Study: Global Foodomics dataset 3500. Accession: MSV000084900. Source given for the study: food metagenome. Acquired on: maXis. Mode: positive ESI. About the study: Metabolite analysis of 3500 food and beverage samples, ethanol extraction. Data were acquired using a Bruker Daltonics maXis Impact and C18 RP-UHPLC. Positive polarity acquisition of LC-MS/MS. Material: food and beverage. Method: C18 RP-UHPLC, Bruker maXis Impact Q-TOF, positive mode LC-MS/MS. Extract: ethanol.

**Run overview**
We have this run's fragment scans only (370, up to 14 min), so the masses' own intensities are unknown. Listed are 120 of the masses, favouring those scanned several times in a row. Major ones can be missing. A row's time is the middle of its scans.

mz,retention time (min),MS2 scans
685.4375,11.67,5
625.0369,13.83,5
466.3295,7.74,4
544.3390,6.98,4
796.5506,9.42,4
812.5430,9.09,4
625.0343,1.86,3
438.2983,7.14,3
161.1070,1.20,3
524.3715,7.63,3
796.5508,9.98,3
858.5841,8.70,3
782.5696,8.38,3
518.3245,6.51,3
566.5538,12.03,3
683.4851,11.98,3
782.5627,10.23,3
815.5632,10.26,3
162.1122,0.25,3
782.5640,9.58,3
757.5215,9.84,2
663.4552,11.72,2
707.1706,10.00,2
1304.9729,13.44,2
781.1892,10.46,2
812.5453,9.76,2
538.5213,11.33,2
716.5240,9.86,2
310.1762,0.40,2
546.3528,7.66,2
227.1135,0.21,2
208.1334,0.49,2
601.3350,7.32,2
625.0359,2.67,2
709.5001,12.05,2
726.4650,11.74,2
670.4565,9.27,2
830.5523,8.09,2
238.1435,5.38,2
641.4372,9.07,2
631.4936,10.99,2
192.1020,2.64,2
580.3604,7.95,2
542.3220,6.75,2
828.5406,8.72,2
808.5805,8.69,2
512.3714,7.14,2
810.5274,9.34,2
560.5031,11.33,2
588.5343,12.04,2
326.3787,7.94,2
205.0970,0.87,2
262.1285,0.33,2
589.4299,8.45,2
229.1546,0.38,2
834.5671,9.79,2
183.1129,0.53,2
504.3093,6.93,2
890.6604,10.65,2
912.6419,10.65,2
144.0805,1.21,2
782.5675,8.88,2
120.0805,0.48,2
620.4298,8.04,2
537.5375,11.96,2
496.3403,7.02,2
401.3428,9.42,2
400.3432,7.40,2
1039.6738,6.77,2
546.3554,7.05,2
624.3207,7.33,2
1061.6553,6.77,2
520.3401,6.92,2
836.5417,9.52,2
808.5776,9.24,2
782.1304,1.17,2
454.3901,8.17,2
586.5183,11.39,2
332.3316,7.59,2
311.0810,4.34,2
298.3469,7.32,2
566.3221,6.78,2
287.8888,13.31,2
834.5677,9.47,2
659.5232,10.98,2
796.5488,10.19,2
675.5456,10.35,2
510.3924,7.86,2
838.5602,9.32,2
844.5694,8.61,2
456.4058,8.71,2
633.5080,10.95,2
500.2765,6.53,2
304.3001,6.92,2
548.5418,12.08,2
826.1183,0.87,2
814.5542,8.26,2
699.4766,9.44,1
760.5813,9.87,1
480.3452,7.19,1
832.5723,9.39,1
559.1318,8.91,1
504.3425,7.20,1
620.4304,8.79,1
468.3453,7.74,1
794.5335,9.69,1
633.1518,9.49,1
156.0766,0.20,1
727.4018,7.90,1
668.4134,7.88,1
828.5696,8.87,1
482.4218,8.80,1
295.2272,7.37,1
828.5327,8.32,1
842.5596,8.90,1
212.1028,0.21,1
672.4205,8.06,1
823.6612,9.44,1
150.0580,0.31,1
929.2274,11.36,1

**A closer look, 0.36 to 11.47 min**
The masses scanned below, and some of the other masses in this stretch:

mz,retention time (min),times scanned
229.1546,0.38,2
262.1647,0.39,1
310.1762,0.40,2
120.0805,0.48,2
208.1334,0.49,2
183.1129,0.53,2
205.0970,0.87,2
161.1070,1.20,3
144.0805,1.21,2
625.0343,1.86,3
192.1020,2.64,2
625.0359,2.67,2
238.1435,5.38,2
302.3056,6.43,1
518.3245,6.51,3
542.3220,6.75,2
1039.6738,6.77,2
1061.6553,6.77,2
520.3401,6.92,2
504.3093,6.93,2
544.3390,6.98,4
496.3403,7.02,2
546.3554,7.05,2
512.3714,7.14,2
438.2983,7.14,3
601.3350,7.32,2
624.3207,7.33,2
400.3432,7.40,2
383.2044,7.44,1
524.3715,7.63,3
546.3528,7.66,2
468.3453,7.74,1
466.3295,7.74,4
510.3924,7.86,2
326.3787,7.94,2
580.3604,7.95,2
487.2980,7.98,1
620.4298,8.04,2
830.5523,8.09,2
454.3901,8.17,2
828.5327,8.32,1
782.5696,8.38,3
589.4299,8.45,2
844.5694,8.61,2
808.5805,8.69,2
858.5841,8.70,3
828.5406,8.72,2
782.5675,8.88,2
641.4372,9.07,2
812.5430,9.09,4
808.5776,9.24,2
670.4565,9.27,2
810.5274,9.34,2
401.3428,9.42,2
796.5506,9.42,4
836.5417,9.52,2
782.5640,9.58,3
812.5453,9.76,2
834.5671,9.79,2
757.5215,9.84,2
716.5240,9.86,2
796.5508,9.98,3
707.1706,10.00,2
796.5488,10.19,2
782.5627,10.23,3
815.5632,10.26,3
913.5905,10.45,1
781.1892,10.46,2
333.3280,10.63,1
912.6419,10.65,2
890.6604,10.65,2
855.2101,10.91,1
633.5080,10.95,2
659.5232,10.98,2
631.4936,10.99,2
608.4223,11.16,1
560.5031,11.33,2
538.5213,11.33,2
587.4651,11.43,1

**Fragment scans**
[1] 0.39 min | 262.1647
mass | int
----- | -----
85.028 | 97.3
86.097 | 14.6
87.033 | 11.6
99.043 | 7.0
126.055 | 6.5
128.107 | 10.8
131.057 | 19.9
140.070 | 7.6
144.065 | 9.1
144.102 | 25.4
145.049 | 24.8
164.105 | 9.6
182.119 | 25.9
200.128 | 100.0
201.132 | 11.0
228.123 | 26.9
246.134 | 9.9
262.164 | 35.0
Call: acylcarnitine; CAR 5:0;O; C12H23NO5; [M+H]+.
Assigned peaks: 85.028 = C4H5O2+; 86.097 = C5H12N+; 99.043 = C5H7O2+; 126.055 = C6H8NO2+; 128.107 = C7H14NO+; 140.070 = C7H10NO2+; 144.065 = C6H10NO3+; 144.102 = C7H14NO2+; 145.049 = C6H9O4+; 200.128 = C10H18NO3+ (C2H6O2 lost); 228.123 = C11H18NO4+; 246.134 = C11H20NO5+ (CH4 lost); 262.164 = C12H24NO5+ precursor

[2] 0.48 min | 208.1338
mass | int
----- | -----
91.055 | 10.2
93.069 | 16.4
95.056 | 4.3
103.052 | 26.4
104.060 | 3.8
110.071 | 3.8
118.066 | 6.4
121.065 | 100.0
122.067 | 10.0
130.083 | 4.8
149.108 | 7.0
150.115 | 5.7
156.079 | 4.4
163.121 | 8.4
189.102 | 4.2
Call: Best ion formula, uncertain: C12H18NO2+. Another ion of the same compound would help confirm this. Confidence 0.78.
Assigned peaks: 91.055 = C7H7+; 93.069 = C7H9+; 121.065 = C8H9O+ (C4H9NO lost)

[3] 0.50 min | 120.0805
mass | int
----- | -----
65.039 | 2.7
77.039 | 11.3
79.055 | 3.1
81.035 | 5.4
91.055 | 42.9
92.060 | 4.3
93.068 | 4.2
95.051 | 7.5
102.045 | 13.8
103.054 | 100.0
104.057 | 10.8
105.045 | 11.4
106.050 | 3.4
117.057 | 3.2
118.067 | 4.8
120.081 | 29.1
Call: The ion is C8H10N+. Confidence 1.00.
Assigned peaks: 77.039 = C6H5+ (C2H5N lost); 91.055 = C7H7+ (CH3N lost); 103.054 = C8H7+ (NH3 lost); 120.081 = C8H10N+ precursor

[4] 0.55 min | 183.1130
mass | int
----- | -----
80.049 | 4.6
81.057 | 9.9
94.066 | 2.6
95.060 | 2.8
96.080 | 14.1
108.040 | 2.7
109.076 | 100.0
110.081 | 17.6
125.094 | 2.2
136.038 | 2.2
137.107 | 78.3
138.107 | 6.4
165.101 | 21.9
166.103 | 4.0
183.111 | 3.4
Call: Ion C9H15N2O2+, likely [M+H]+ of C9H14N2O2; structure open. Confidence 0.98. Likely class: Azoles.
Assigned peaks: 80.049 = C5H6N+; 96.080 = C6H10N+ (C3H5NO2 lost); 109.076 = C6H9N2+ (C3H6O2 lost); 137.107 = C8H13N2+ (CH2O2 lost); 165.101 = C9H13N2O+ (H2O lost); 183.111 = C9H15N2O2+ precursor

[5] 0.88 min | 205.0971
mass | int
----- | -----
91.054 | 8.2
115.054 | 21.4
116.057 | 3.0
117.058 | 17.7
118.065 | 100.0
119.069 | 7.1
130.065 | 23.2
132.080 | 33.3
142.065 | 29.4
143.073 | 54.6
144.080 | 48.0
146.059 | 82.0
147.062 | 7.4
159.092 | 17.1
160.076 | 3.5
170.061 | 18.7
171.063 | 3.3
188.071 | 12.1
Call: [M+H]+, C11H12N2O2, NC(Cc1c[nH]c2ccccc12)C(=O)O, Tryptophan [level 2] No standard was run, so an isomer is possible. Belongs to Organoheterocyclic compounds > Indoles and derivatives.
Assigned peaks: 91.054 = C7H7+; 115.054 = C9H7+ (C2H6N2O2 lost); 118.065 = C8H8N+ (piece *c1c[nH]c2ccccc12); 130.065 = C9H8N+ indolylmethyl (quinolinium); 132.080 = C9H10N+ (piece *Cc1c[nH]c2ccccc12); 142.065 = C10H8N+ (CH5NO2 lost); 143.073 = C10H9N+•; 146.059 = C9H8NO+ (C2H5NO lost); 159.092 = C10H11N2+ tryptophan immonium; 170.061 = C11H8NO+ (H2O + NH3 lost); 188.071 = C11H10NO2+ (NH3 lost)

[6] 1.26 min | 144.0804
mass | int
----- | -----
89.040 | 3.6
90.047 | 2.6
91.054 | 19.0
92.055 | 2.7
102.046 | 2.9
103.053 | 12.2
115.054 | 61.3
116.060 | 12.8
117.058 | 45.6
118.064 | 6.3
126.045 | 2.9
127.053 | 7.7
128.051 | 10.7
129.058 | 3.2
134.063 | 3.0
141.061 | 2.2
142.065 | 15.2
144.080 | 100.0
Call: The ion is C10H10N+. Confidence 1.00. Likely class: Indoles and derivatives.
Assigned peaks: 91.054 = C7H7+ (C3H3N lost); 115.054 = C9H7+ (CH3N lost); 117.058 = C8H7N+•; 144.080 = C10H10N+ precursor

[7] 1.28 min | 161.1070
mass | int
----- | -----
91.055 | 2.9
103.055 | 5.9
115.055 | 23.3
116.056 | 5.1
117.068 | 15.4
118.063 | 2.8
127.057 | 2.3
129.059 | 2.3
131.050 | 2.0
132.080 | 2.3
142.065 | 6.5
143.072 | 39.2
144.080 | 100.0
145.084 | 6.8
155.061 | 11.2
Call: [M+H]+ of C10H12N2, probably Tryptamine, NCCc1c[nH]c2ccccc12. Confidence 0.83. Likely class: Indoles and derivatives.
Assigned peaks: 103.055 = C8H7+ (C2H6N2 lost); 115.055 = C9H7+ (CH6N2 lost); 143.072 = C10H9N+•; 144.080 = C10H10N+ (NH3 lost)
Structure candidates for C10H12N2 [M+H]+, most likely first: Tryptamine, NCCc1c[nH]c2ccccc12 0.83; something else 0.17

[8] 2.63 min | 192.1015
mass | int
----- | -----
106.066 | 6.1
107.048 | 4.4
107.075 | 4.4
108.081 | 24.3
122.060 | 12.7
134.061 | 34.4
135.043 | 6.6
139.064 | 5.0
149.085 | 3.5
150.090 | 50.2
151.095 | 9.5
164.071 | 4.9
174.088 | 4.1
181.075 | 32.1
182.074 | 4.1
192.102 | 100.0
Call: The ion is C11H14NO2+. Confidence 1.00. Likely class: Pyridines and derivatives.
Assigned peaks: 106.066 = C7H8N+ (C4H6O2 lost); 108.081 = C7H10N+ (C4H4O2 lost); 122.060 = C7H8NO+ (C4H6O lost); 134.061 = C8H8NO+ (C3H6O lost); 150.090 = C9H12NO+ (C2H2O lost); 164.071 = C9H10NO2+ (C2H4 lost); 192.102 = C11H14NO2+ precursor

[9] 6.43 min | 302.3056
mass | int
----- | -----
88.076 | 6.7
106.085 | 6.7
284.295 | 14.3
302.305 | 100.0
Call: The ion is C18H40NO2+. Confidence 1.00.
Assigned peaks: 284.295 = C18H38NO+ (H2O lost); 302.305 = C18H40NO2+ precursor

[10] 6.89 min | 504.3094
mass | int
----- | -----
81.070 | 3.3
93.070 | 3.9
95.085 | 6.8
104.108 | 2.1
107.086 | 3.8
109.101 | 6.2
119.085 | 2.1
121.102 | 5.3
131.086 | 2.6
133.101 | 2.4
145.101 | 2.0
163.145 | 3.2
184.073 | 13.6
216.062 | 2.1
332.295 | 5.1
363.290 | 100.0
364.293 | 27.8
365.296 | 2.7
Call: The ion is C25H47NO7P+. Confidence 1.00. Likely class: Glycerophospholipids.
Assigned peaks: 95.085 = C7H11+; 109.101 = C8H13+; 332.295 = C22H38NO+; 363.290 = C23H39O3+

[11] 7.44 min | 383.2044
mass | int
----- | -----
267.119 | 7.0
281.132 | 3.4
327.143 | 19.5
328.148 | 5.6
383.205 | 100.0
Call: [M+Na]+ of C18H32O7, probably Tributyl citrate, CCCCOC(=O)CC(O)(CC(=O)OCCCC)C(=O)OCCCC. Confidence 0.86. Likely class: Carboxylic acids and derivatives.
Assigned peaks: 267.119 = C12H20NaO5+; 327.143 = C14H24NaO7+ (C4H8 lost); 383.205 = C18H32NaO7+ precursor
Structure candidates for C18H32O7 [M+Na]+, most likely first: Tributyl citrate, CCCCOC(=O)CC(O)(CC(=O)OCCCC)C(=O)OCCCC 0.86; tris(2-methylpropyl) 2-hydroxypropane-1,2,3-tricarboxylate, CC(C)COC(=O)CC(O)(CC(=O)OCC(C)C)C(=O)OCC(C)C 0.06; something else 0.08

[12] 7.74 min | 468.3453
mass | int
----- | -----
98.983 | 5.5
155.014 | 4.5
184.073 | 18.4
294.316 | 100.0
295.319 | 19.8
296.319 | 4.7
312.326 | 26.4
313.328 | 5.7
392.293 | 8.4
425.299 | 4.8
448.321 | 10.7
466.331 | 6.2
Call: Probably LPE O-18:0, C23H50NO6P, as [M+H]+. Confidence 0.88.
Assigned peaks: 98.983 = H4O4P+; 294.316 = C20H40N+; 312.326 = C20H42NO+; 392.293 = C20H43NO4P+ (C3H8O2 lost)

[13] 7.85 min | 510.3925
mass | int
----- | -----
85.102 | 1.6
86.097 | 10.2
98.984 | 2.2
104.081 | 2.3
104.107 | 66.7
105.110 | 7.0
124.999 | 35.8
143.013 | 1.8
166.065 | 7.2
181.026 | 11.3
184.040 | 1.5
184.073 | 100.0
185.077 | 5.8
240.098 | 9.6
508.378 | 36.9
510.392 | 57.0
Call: Ion C26H57NO6P+, likely [M+H]+ of C26H56NO6P; structure open. Confidence 0.98. Likely class: Glycerophospholipids.
Assigned peaks: 86.097 = C5H12N+; 104.107 = C5H14NO+; 124.999 = C2H6O4P+; 181.026 = C5H10O5P+; 510.392 = C26H57NO6P+ precursor

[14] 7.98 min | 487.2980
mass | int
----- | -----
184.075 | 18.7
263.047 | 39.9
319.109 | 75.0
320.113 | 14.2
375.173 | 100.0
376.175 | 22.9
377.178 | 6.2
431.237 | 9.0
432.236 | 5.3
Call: Tentatively CC(C)(C)c1cc2c(c(C(C)(C)C)c1)OP(=O)(O)Oc1c(cc(C(C)(C)C)cc1C(C)(C)C)C2 (C29H43O4P, [M+H]+). Confidence 0.58. Likely class: Organic phosphoric acids and derivatives.
Assigned peaks: 263.047 = C13H12O4P+; 319.109 = C17H20O4P+; 375.173 = C21H28O4P+
Structure candidates for C29H43O4P [M+H]+, most likely first: CC(C)(C)c1cc2c(c(C(C)(C)C)c1)OP(=O)(O)Oc1c(cc(C(C)(C)C)cc1C(C)(C)C)C2 0.58; something else 0.42

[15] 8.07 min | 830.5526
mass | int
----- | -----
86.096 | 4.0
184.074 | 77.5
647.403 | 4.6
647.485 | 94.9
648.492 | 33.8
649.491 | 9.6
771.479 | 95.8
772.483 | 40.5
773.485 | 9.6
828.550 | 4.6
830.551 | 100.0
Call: Probably PC 34:1;O3, C42H82NO11P, as [M+Na]+. Confidence 0.81.
Assigned peaks: 86.096 = C5H12N+; 648.492 = C33H72NNaO7P+; 771.479 = C39H73NaO11P+ (C3H9N lost)

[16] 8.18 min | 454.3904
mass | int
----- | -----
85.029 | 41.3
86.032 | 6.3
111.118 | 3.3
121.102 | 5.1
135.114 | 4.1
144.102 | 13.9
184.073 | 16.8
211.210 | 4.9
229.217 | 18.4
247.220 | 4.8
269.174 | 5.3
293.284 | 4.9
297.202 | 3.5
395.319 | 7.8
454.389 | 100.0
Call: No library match. No confident formula. Low-mass fragments fit 111.118 C8H15+, 85.029 C4H5O2+.

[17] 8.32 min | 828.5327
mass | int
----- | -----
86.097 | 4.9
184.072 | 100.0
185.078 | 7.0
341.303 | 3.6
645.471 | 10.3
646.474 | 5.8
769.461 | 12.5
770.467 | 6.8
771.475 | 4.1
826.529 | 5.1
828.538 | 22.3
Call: Best ion formula, uncertain: C44H79NO11P+. Confidence 0.59.
Assigned peaks: 86.097 = C5H12N+; 769.461 = C41H70O11P+ (C3H9N lost); 828.538 = C44H79NO11P+ precursor
Structure candidates for C44H78NO11P [M+H]+, most likely first: CCCCCC=CCC1C(=CC2OC2CCCC(=O)OC(COC(=O)CCCCCCCCCCCCCCC)COP(=O)([O-])OCC[N+](C)(C)C)C(=O)CC1O 0.41; something else 0.59

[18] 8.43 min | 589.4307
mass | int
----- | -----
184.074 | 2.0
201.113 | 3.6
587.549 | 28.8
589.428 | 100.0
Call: Best ion formula, uncertain: C30H62NaO9+. Another ion of the same compound would help confirm this.

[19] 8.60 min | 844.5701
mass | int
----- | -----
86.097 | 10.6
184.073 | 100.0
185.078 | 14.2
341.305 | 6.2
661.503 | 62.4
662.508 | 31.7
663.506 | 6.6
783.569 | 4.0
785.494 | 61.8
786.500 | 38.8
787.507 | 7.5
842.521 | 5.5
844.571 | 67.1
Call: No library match. No confident formula. Losses from the precursor: C3H9N to 785.494. Low-mass fragments fit 86.097 C5H12N+.

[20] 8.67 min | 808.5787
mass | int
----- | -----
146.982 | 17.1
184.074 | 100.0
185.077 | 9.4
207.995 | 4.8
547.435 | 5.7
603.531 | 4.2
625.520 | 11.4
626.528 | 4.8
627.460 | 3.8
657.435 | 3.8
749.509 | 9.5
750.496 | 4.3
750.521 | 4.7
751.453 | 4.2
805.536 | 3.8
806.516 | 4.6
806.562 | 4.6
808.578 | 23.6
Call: Tentatively the lipid PC 38:6 (C46H80NO8P, [M+H]+). The selected precursor is its M+2 isotope peak. Confidence 0.61.

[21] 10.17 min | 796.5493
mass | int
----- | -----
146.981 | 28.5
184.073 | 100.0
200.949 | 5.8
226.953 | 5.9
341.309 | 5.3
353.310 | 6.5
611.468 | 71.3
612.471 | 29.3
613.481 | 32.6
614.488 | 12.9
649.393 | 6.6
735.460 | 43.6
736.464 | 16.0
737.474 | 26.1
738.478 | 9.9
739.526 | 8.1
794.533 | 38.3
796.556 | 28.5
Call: Best ion formula, uncertain: C42H80NNaO9P+. Confidence 0.64.
Assigned peaks: 146.981 = C2H5NaO4P+; 737.474 = C39H71NaO9P+ (C3H9N lost)

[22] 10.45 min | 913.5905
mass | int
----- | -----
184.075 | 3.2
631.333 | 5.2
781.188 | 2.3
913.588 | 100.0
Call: Best ion formula, uncertain: C48H86N2O12P+. Confidence 0.53.
Assigned peaks: 631.333 = C30H52N2O10P+; 913.588 = C48H86N2O12P+ precursor
Structure candidates for C48H82NO12P [M+NH4]+, most likely first: CCC=CCC=CCC=CCC=CCCCCCCC(=O)OC(COC(=O)CCCC=CCC1C(O)CC(O)OC1C=CC(O)CCCCC)COP(=O)([O-])OCC[N+](C)(C)C 0.08; something else 0.92

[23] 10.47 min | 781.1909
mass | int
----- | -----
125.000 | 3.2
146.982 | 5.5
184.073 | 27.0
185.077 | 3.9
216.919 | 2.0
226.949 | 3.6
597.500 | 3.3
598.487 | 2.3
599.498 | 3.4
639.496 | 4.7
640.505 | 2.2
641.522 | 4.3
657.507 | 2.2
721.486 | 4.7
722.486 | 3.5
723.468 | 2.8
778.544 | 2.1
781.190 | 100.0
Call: Likely siloxane background ion. A better scan would help confirm this. Confidence 0.93.

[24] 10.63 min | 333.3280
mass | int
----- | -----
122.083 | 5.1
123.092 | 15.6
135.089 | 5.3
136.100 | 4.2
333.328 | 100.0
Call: [M]+ of C22H41N2; a weak lead is N,N-dimethyl-1-pentadecylpyridin-1-ium-4-amine, CCCCCCCCCCCCCCC[n+]1ccc(N(C)C)cc1 or something close to it. Confidence 0.57.
Assigned peaks: 122.083 = C7H10N2+•; 123.092 = C7H11N2+; 136.100 = C8H12N2+•; 333.328 = C22H41N2+ precursor

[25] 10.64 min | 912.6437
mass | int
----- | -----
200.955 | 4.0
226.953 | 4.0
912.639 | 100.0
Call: [M+Na]+ of Hex2Cer 36:1;O2, C48H91NO13. Another ion of the same compound would help confirm this. Confidence 0.90.

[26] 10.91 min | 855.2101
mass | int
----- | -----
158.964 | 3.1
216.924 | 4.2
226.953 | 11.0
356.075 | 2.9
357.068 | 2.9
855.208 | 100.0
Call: Likely siloxane background ion. A better scan would help confirm this. Confidence 0.93.

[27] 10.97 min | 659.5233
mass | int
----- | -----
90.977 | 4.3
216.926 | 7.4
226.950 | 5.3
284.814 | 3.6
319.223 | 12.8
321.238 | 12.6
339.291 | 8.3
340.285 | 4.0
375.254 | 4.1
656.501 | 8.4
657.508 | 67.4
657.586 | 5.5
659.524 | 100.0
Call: The ion is C39H72NaO6+.

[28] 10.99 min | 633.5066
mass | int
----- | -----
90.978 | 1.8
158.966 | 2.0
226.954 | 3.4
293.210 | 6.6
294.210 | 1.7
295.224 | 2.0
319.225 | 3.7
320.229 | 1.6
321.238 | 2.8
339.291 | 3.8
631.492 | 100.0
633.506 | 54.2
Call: Best ion formula, uncertain: C37H70NaO6+.

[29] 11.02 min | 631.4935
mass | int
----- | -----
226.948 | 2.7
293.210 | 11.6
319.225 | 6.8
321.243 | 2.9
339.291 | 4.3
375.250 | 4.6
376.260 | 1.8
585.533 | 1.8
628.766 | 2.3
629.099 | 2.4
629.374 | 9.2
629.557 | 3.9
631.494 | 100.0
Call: Ion C37H68NaO6+, likely [M+Na]+ of C37H68O6; structure open. Confidence 0.92. Likely class: Glycerolipids.
Assigned peaks: 321.243 = C20H33O3+; 339.291 = C21H39O3+; 375.250 = C21H36NaO4+; 631.494 = C37H68NaO6+ precursor

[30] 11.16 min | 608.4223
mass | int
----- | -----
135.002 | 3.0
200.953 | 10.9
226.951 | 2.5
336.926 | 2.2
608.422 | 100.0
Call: Best ion formula, uncertain: C36H60NNaO3P+. Another ion of the same compound would help confirm this.

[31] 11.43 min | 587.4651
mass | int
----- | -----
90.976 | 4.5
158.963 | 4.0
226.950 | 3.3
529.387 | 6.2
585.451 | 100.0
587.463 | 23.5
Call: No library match. Candidate ion formulas, none certain: C37H63O5+, score 0.12.

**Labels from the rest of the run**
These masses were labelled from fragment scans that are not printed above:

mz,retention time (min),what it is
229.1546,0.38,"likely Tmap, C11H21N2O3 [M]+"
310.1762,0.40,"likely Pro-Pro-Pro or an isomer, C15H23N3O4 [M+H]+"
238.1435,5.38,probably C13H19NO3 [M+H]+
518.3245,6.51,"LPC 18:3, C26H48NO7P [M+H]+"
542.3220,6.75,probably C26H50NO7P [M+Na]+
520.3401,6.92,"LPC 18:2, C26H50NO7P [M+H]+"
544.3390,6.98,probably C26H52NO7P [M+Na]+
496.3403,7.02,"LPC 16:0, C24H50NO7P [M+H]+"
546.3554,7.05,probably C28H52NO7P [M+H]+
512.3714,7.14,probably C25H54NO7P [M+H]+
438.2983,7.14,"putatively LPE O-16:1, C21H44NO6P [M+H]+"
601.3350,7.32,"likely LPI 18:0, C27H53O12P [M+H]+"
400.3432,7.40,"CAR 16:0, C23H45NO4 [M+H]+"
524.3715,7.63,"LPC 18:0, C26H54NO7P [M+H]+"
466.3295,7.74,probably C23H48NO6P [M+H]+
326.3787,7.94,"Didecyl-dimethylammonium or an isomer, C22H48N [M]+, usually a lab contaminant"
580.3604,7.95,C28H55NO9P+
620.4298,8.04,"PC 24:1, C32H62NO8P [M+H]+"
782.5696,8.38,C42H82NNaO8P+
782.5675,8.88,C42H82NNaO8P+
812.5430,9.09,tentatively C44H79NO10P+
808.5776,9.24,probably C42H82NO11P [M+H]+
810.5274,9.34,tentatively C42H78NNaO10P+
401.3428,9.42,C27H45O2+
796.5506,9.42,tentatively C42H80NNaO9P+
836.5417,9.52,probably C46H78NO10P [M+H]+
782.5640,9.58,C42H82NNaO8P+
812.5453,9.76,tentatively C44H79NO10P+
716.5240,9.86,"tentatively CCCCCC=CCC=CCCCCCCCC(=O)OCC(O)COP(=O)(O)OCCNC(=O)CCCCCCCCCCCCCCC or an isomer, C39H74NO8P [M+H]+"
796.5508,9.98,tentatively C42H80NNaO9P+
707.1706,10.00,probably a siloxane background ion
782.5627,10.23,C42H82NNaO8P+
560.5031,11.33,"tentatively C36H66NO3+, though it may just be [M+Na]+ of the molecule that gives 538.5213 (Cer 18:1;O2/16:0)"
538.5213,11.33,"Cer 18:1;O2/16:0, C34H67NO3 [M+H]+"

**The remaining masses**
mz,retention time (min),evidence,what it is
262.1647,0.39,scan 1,"CAR 5:0;O, C12H23NO5 [M+H]+"
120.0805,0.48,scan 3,C8H10N+
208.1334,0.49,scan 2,tentatively C12H18NO2+
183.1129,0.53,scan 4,probably C9H14N2O2 [M+H]+
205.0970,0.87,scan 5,"putatively Tryptophan, C11H12N2O2 [M+H]+"
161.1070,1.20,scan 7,"likely Tryptamine, C10H12N2 [M+H]+"
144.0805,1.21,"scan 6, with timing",probably [M+H-NH3]+ of the molecule that gives 161.1070 (likely Tryptamine)
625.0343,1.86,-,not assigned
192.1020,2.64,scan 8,C11H14NO2+
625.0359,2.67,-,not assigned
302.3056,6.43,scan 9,C18H40NO2+
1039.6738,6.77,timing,probably [2M+H]+ of the molecule that gives 542.3220 (C26H50NO7P)
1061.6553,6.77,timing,probably [2M+Na]+ of the molecule that gives 542.3220 (C26H50NO7P)
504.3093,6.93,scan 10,C25H47NO7P+
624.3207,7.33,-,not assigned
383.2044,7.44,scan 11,"likely Tributyl citrate, C18H32O7 [M+Na]+, usually a lab contaminant"
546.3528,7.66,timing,probably [M+Na]+ of the molecule that gives 524.3715 (LPC 18:0)
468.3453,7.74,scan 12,"likely LPE O-18:0, C23H50NO6P [M+H]+"
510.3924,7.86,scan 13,probably C26H56NO6P [M+H]+
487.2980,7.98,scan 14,"tentatively CC(C)(C)c1cc2c(c(C(C)(C)C)c1)OP(=O)(O)Oc1c(cc(C(C)(C)C)cc1C(C)(C)C)C2, C29H43O4P [M+H]+, usually a lab contaminant"
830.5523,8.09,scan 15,"likely PC 34:1;O3, C42H82NO11P [M+Na]+"
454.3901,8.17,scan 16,not assigned
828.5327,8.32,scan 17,tentatively C44H79NO11P+
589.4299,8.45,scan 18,tentatively C30H62NaO9+
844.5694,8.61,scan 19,not assigned
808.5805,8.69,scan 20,perhaps an isotope peak of C46H81NO8P+
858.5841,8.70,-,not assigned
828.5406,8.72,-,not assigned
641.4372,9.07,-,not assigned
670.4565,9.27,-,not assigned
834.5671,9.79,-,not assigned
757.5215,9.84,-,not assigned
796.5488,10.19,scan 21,tentatively C42H80NNaO9P+
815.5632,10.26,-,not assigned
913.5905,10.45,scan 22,tentatively C48H86N2O12P+
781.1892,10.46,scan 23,probably a siloxane background ion
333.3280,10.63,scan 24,"tentatively N,N-dimethyl-1-pentadecylpyridin-1-ium-4-amine or an isomer, C22H41N2 [M]+, usually a lab contaminant"
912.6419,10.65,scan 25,"likely Hex2Cer 36:1;O2, C48H91NO13 [M+Na]+"
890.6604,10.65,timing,probably [M+H]+ of the molecule that gives 912.6419 (likely Hex2Cer 36:1;O2)
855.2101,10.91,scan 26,probably a siloxane background ion
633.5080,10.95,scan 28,tentatively C37H70NaO6+
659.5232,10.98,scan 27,probably C39H72NaO6+
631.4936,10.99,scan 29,probably C37H68O6 [M+Na]+
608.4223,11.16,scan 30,tentatively C36H60NNaO3P+
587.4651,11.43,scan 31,not assigned

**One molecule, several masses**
- At 1.20 min, 2 masses probably come from one molecule, likely Tryptamine (C10H12N2): 161.1070 [M+H]+ and 144.0805 [M+H-NH3]+.
- At 6.75 min, 3 masses probably come from one molecule, C26H50NO7P: 542.3220 [M+Na]+, 1039.6738 [2M+H]+ and 1061.6553 [2M+Na]+.
- At 7.63 min, 2 masses probably come from one molecule, LPC 18:0 (C26H54NO7P): 524.3715 [M+H]+ and 546.3528 [M+Na]+.
- At 10.65 min, 2 masses probably come from one molecule, likely Hex2Cer 36:1;O2 (C48H91NO13): 912.6419 [M+Na]+ and 890.6604 [M+H]+.